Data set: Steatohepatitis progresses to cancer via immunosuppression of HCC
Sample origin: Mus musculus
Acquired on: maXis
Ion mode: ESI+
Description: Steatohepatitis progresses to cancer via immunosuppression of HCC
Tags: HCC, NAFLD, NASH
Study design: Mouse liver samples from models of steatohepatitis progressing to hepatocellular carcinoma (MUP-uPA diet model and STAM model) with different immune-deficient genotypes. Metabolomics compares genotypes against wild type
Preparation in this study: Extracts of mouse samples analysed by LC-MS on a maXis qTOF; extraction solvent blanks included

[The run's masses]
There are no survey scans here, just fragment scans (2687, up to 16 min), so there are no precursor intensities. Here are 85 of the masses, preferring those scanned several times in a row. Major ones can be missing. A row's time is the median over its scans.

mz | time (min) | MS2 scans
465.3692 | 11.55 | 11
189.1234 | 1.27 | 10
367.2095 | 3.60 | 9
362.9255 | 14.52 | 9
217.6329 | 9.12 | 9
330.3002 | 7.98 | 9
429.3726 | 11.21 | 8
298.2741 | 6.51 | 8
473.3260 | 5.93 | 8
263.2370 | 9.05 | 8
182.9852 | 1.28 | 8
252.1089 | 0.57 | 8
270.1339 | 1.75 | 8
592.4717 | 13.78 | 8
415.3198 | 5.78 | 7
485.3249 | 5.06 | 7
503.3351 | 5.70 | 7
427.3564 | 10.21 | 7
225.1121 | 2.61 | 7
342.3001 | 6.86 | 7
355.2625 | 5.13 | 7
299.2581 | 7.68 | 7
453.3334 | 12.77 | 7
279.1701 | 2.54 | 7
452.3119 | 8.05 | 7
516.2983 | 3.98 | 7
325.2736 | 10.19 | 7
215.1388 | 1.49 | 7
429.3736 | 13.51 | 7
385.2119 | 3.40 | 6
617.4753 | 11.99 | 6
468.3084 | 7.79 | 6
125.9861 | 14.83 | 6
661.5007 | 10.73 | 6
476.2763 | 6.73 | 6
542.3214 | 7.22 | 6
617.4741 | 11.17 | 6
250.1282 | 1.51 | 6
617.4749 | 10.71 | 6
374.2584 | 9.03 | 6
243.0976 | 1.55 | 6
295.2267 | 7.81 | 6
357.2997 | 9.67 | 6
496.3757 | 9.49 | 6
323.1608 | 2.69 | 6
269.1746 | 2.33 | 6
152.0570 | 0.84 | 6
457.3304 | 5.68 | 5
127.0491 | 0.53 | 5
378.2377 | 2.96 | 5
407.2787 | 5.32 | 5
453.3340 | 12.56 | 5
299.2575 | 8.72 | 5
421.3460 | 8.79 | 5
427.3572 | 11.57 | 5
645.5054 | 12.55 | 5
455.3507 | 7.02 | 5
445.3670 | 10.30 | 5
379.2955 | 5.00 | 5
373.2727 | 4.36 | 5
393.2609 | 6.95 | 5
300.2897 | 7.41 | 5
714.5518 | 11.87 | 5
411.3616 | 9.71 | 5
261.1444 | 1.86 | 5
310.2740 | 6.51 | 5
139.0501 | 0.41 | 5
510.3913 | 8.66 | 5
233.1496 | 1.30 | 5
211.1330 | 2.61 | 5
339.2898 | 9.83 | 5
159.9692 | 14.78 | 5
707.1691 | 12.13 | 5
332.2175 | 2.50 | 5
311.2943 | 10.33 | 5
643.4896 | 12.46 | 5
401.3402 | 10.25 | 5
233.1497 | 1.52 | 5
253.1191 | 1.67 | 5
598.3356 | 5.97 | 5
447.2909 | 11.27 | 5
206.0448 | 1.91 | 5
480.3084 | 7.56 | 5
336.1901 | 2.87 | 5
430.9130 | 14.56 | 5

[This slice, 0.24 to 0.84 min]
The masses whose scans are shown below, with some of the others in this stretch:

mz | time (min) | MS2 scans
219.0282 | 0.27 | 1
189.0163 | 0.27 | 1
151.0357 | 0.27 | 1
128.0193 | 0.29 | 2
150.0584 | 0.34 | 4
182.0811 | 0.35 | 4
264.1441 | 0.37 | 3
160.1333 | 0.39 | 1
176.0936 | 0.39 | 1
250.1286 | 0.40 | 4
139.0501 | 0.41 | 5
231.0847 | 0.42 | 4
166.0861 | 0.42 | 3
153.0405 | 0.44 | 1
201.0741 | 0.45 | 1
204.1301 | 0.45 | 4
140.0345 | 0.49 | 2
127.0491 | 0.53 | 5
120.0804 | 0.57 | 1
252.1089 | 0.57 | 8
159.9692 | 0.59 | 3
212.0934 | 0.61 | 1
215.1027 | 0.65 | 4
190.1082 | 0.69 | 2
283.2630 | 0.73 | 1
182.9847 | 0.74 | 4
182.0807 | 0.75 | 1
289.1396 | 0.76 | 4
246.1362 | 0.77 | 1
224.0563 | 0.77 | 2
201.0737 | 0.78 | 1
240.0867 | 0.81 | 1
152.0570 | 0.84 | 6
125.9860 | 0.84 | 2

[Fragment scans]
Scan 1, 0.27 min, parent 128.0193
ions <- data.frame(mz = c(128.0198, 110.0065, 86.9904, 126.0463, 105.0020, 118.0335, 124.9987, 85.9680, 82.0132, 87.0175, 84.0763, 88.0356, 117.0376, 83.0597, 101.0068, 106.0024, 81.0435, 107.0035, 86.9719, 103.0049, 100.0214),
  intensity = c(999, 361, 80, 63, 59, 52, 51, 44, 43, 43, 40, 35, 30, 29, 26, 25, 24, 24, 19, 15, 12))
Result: Mass differences fit CH2O2 to 82.0132. No formula scored well. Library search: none.

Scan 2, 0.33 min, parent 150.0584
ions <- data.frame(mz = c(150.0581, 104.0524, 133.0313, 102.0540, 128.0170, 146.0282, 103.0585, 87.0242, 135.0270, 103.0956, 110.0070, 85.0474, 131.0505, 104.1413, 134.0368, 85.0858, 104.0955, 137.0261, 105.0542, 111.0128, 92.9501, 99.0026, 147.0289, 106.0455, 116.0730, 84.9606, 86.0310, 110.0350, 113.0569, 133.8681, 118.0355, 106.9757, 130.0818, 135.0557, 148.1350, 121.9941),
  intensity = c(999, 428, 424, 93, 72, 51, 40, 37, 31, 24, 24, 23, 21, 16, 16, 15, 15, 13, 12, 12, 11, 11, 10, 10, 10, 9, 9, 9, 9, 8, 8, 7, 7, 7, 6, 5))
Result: Likely Methionine, CSCCC(N)C(=O)O (C5H11NO2S, [M+H]+). This scan alone may not settle the call.
Chance of each structure for C5H11NO2S [M+H]+: Methionine, CSCCC(N)C(=O)O (0.85) | something else (0.15)
Assigned peaks: 150.0581 = precursor | 133.0313 = C5H9O2S+ (loss of NH3) | 104.0524 = C4H10NS+ (loss of CH2O2) | 102.0540 = C4H8NO2+ (loss of CH4S)

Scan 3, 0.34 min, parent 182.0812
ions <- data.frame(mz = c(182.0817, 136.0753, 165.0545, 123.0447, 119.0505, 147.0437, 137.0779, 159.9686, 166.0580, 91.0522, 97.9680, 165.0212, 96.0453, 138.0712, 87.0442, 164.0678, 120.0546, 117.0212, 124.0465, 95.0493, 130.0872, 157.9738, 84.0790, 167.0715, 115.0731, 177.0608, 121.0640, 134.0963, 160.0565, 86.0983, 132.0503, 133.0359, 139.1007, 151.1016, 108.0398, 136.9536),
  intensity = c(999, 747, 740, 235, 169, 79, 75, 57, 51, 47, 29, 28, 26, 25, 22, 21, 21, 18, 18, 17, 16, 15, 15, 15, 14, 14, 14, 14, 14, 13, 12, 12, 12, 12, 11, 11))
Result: Putatively Tyrosine (C9H11NO3, [M+H]+): NC(Cc1ccc(O)cc1)C(=O)O A positional isomer or stereoisomer could give the same spectrum.
Assigned peaks: 182.0817 = precursor | 165.0545 = C9H9O3+ (loss of NH3) | 147.0437 = C9H7O2+ (loss of H2O + NH3) | 136.0753 = C8H10NO+ (loss of CH2O2) | 123.0447 = C7H7O2+ (loss of C2H5NO)

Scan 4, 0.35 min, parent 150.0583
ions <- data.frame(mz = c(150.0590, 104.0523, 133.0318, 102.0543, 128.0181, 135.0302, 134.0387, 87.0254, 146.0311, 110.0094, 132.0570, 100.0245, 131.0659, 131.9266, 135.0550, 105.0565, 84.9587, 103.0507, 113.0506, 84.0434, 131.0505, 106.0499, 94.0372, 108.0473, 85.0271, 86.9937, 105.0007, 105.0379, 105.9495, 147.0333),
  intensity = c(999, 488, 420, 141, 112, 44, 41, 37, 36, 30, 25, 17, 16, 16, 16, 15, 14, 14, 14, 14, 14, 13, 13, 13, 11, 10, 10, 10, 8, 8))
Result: Likely Methionine, CSCCC(N)C(=O)O (C5H11NO2S, [M+H]+). This scan alone may not settle the call.
Chance of each structure for C5H11NO2S [M+H]+: Methionine, CSCCC(N)C(=O)O (0.85) | something else (0.15)
Assigned peaks: 150.0590 = precursor | 133.0318 = C5H9O2S+ (loss of NH3) | 104.0523 = C4H10NS+ (loss of CH2O2) | 102.0543 = C4H8NO2+ (loss of CH4S) | 87.0254 = C4H7S+ (loss of CH5NO2)

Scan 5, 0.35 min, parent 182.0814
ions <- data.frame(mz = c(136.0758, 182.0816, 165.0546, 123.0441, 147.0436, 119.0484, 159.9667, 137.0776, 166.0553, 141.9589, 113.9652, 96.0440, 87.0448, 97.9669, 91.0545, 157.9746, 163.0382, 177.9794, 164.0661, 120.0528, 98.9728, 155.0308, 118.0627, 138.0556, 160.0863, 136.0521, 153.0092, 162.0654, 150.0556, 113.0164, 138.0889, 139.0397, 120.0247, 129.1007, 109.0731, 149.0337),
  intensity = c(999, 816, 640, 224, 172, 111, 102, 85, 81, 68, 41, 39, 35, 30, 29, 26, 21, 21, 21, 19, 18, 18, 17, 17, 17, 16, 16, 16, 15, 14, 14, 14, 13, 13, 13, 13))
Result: Likely Tyrosine, NC(Cc1ccc(O)cc1)C(=O)O (C9H11NO3, [M+H]+). Class: Carboxylic acids and derivatives.
Chance of each structure for C9H11NO3 [M+H]+: Tyrosine, NC(Cc1ccc(O)cc1)C(=O)O (0.88) | something else (0.12)
Assigned peaks: 182.0816 = precursor | 165.0546 = C9H9O3+ (loss of NH3) | 147.0436 = C9H7O2+ (loss of H2O + NH3) | 136.0758 = C8H10NO+ tyrosine immonium | 123.0441 = C7H7O2+ (loss of C2H5NO) | 119.0484 = C8H7O+ (loss of CH5NO2)

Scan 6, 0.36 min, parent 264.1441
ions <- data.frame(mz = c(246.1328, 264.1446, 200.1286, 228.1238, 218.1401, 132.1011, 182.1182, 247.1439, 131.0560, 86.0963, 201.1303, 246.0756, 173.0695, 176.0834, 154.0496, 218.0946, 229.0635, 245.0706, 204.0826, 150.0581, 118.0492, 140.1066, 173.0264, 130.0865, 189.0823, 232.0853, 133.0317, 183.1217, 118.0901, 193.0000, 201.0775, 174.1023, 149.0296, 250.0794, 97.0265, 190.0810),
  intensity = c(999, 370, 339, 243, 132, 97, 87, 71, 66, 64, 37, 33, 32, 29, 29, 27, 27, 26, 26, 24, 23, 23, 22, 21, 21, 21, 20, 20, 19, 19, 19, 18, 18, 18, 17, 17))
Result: Ion C11H22NO6+, likely [M+H]+ of C11H21NO6; structure open. Class: Carboxylic acids and derivatives.
Chance of each structure for C11H21NO6 [M+H]+: CC(C)CC(NCC(=O)C(O)C(O)CO)C(=O)O (0.19) | CC(C)CC(NCC1(O)OCC(O)C1O)C(=O)O (in silico) (0.11) | CCC(C)C(NCC(=O)C(O)C(O)CO)C(=O)O (0.04) | something else (0.66)
Assigned peaks: 264.1446 = precursor | 246.1328 = C11H20NO5+ (loss of H2O) | 200.1286 = C10H18NO3+ (loss of CH2O2 + H2O) | 182.1182 = C10H16NO2+ | 132.1011 = C6H14NO2+ | 86.0963 = C5H12N+

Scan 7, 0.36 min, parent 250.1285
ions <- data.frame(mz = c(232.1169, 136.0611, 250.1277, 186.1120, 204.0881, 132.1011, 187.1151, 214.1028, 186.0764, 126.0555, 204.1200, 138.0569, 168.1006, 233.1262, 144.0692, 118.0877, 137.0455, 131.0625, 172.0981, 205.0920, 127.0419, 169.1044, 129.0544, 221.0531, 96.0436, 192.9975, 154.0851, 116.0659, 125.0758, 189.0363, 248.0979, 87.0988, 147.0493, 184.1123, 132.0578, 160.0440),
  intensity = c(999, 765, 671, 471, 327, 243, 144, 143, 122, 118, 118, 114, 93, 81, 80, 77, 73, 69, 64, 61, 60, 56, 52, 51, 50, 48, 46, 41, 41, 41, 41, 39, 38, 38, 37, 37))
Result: Ion C10H20NO6+, likely [M+H]+ of C10H19NO6; structure open. This scan alone may not settle the call.
Chance of each structure for C10H19NO6 [M+H]+: CCOC1OC(CO)C(O)C(O)C1NC(C)=O (0.27) | COC1OC(CO)C(O)C(OC)C1NC(C)=O (0.06) | something else (0.67)
Assigned peaks: 250.1277 = precursor | 232.1169 = C10H18NO5+ (loss of H2O) | 186.1120 = C9H16NO3+ (loss of CH2O2 + H2O) | 186.0764 = C8H12NO4+ | 136.0611 = C4H10NO4+ | 132.1011 = C6H14NO2+ | 129.0544 = C6H9O3+ | 126.0555 = C6H8NO2+ | 96.0436 = C5H6NO+

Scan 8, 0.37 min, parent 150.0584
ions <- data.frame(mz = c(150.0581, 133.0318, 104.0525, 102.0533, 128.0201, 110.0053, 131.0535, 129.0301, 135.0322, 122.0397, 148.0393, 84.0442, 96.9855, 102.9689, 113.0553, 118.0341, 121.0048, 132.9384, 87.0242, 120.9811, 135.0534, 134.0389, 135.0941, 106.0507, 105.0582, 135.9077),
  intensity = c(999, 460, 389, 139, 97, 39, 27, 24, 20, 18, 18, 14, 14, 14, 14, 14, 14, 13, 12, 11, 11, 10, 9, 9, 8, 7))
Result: Likely Methionine, CSCCC(N)C(=O)O (C5H11NO2S, [M+H]+). Class: Carboxylic acids and derivatives. This scan alone may not settle the call.
Chance of each structure for C5H11NO2S [M+H]+: Methionine, CSCCC(N)C(=O)O (0.85) | something else (0.15)
Assigned peaks: 150.0581 = precursor | 133.0318 = C5H9O2S+ (loss of NH3) | 104.0525 = C4H10NS+ (loss of CH2O2)

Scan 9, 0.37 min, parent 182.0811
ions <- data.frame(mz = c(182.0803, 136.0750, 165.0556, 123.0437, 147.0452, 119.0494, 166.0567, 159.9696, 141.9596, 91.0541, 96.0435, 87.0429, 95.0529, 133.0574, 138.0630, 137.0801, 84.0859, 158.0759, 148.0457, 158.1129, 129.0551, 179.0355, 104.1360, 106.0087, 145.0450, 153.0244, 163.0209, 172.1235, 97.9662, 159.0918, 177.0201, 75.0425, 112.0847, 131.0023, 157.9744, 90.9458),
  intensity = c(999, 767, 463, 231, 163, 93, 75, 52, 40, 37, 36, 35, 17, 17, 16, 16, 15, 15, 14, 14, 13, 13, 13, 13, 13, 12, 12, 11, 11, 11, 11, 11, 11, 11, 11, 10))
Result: [M+H]+, C9H11NO3, C(c1ccc(O)cc1)C(N)C(=O)O, Tyrosine [level 2] No standard was run, so an isomer is possible. Compound class: Carboxylic acids and derivatives.
Assigned peaks: 182.0803 = precursor | 136.0750 = C8H10NO+ (loss of CH2O2) | 123.0437 = C7H7O2+ (loss of C2H5NO) | 119.0494 = C8H7O+ (loss of CH5NO2) | 91.0541 = C7H7+ (loss of C2H5NO3)

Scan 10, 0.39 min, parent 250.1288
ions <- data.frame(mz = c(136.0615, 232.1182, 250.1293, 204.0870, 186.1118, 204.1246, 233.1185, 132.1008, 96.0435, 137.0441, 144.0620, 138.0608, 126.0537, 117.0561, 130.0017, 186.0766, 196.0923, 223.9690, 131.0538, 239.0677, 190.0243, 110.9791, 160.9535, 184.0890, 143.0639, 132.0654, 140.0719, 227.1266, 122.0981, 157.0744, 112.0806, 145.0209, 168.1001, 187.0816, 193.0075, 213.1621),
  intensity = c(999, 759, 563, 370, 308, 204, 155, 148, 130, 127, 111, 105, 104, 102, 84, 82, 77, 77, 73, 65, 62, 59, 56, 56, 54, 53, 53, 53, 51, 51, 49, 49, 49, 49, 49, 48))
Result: Best ion formula, uncertain: C10H20NO6+. This scan alone may not settle the call.
Assigned peaks: 250.1293 = precursor | 232.1182 = C10H18NO5+ (loss of H2O) | 204.0870 = C8H14NO5+ (loss of C2H6O) | 186.1118 = C9H16NO3+ (loss of CH2O2 + H2O) | 186.0766 = C8H12NO4+ | 137.0441 = C4H9O5+ | 132.1008 = C6H14NO2+ | 132.0654 = C5H10NO3+ | 96.0435 = C5H6NO+

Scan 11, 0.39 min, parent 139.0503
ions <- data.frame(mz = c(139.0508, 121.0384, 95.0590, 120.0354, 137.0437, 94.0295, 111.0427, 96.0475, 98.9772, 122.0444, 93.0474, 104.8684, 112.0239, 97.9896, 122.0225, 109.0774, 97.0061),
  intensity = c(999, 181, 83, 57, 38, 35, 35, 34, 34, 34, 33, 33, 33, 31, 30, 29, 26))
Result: Ion C6H7N2O2+, likely [M+H]+ of C6H6N2O2; structure open.

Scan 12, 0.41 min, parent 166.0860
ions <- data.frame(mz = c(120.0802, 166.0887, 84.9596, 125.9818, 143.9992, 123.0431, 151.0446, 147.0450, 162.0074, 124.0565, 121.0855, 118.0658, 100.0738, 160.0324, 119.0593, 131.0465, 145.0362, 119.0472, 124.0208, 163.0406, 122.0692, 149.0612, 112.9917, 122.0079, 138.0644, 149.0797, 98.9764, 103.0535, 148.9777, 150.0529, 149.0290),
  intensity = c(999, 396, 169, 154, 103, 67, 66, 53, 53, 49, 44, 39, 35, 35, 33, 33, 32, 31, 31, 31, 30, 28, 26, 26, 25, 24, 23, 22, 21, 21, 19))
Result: Composition C9H12NO2+; not identified further.
Assigned peaks: 123.0431 = C7H7O2+ (loss of C2H5N) | 120.0802 = C8H10N+ (loss of CH2O2)

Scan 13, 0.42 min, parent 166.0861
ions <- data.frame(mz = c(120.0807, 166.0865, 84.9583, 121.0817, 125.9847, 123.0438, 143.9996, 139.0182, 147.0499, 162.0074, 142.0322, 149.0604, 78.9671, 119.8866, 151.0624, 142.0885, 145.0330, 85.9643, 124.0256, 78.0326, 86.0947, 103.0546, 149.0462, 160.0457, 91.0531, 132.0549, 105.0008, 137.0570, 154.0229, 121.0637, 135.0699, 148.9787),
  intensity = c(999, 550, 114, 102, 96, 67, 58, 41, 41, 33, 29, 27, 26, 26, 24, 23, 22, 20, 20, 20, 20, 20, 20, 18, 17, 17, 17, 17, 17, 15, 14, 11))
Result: Ion C9H12NO2+, likely [M+H]+ of C9H11NO2; structure open.
Chance of each structure: Phenylalanine, NC(Cc1ccccc1)C(=O)O as [M+H]+ (0.07) | Cinnamic acid, O=C(O)C=Cc1ccccc1 as [M+NH4]+ (0.05) | something else (0.88)
Assigned peaks: 166.0865 = precursor | 123.0438 = C7H7O2+ (loss of C2H5N) | 120.0807 = C8H10N+ (loss of CH2O2)

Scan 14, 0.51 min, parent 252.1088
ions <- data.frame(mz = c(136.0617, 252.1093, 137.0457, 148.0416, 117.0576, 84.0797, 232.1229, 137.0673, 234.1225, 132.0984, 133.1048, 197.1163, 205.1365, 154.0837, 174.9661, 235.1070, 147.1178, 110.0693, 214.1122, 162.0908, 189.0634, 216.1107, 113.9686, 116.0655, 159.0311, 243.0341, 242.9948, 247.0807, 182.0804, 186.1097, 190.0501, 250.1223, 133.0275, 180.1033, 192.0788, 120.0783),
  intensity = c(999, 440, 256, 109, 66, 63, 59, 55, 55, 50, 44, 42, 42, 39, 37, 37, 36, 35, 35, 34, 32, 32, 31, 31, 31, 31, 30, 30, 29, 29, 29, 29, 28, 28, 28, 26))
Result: Ion C10H14N5O3+, likely [M+H]+ of C10H13N5O3; structure open.
Chance of each structure for C10H13N5O3 [M+H]+: cordycepin, Nc1ncnc2c1ncn2C1OC(CO)CC1O (0.26) | 5'-deoxyadenosine, CC1OC(n2cnc3c(N)ncnc32)C(O)C1O (0.09) | Oxetanocin A, Nc1ncnc2c1ncn2C1OC(CO)C1CO (0.05) | Deoxyadenosine, Nc1ncnc2c1ncn2C1CC(O)C(CO)O1 (0.05) | something else (0.55)
Assigned peaks: 252.1093 = precursor | 137.0457 = C5H5N4O+ | 136.0617 = C5H6N5+ | 84.0797 = C5H10N+

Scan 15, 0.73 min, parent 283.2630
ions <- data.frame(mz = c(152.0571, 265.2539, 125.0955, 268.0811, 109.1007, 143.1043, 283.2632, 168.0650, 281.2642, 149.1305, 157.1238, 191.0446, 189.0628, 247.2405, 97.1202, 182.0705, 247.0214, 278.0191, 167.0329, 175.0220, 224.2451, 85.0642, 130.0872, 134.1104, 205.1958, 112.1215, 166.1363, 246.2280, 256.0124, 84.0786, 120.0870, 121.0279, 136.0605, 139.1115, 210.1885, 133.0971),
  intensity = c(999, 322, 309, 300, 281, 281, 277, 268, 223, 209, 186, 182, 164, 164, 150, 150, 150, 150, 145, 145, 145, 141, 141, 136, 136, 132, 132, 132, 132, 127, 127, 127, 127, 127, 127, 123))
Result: Best ion formula, uncertain: C18H35O2+. Much of the strong signal is not assigned to this ion.

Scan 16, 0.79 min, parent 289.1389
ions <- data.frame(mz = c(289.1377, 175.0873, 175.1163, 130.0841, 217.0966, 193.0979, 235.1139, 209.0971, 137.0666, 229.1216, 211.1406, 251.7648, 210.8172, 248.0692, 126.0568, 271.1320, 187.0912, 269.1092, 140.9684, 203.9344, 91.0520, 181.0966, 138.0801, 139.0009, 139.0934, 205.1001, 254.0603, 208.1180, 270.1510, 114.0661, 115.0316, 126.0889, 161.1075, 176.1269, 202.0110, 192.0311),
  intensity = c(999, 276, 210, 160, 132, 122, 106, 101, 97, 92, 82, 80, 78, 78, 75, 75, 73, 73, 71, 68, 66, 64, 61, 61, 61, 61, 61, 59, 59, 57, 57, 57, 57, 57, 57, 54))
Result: Best ion formula, uncertain: C12H21N2O6+. This scan alone may not settle the call.

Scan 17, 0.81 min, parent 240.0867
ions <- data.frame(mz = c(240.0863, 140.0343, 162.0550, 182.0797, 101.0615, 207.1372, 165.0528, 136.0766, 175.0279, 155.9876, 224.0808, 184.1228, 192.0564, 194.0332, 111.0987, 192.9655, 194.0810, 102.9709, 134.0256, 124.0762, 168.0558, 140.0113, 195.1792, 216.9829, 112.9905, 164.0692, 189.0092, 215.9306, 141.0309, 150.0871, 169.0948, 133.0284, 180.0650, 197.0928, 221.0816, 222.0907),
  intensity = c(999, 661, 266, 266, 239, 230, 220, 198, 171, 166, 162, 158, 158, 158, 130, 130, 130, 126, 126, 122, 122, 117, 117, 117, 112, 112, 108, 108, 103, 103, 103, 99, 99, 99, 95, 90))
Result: Ion C11H14NO5+, likely [M+H]+ of C11H13NO5; structure open.

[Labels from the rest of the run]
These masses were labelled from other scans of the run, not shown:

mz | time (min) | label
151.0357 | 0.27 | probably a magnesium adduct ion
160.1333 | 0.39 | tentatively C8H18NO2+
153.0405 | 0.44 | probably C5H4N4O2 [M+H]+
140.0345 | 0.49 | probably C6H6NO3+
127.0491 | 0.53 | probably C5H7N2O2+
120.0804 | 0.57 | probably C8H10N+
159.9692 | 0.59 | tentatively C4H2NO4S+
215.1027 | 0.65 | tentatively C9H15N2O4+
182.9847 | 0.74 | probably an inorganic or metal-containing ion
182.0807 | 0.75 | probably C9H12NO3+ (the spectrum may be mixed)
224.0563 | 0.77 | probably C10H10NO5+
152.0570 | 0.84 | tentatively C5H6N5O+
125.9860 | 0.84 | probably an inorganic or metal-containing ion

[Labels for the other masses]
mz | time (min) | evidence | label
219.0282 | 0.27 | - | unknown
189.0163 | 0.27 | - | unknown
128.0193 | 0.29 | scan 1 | unknown
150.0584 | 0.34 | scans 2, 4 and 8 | likely Methionine, C5H11NO2S [M+H]+
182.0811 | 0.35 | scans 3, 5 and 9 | putatively Tyrosine, C9H11NO3 [M+H]+
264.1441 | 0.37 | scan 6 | probably C11H21NO6 [M+H]+
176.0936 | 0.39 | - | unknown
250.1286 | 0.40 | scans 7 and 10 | probably C10H19NO6 [M+H]+
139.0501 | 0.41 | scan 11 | probably C6H6N2O2 [M+H]+
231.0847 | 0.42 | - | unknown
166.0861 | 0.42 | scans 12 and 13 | probably C9H11NO2 [M+H]+
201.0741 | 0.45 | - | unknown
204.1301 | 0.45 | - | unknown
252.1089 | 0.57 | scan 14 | probably C10H13N5O3 [M+H]+
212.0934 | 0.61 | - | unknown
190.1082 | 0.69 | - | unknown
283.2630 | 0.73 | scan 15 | tentatively C18H35O2+ (the spectrum may be mixed)
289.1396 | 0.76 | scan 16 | tentatively C12H21N2O6+
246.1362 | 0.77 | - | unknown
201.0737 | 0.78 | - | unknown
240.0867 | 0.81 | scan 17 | probably C11H13NO5 [M+H]+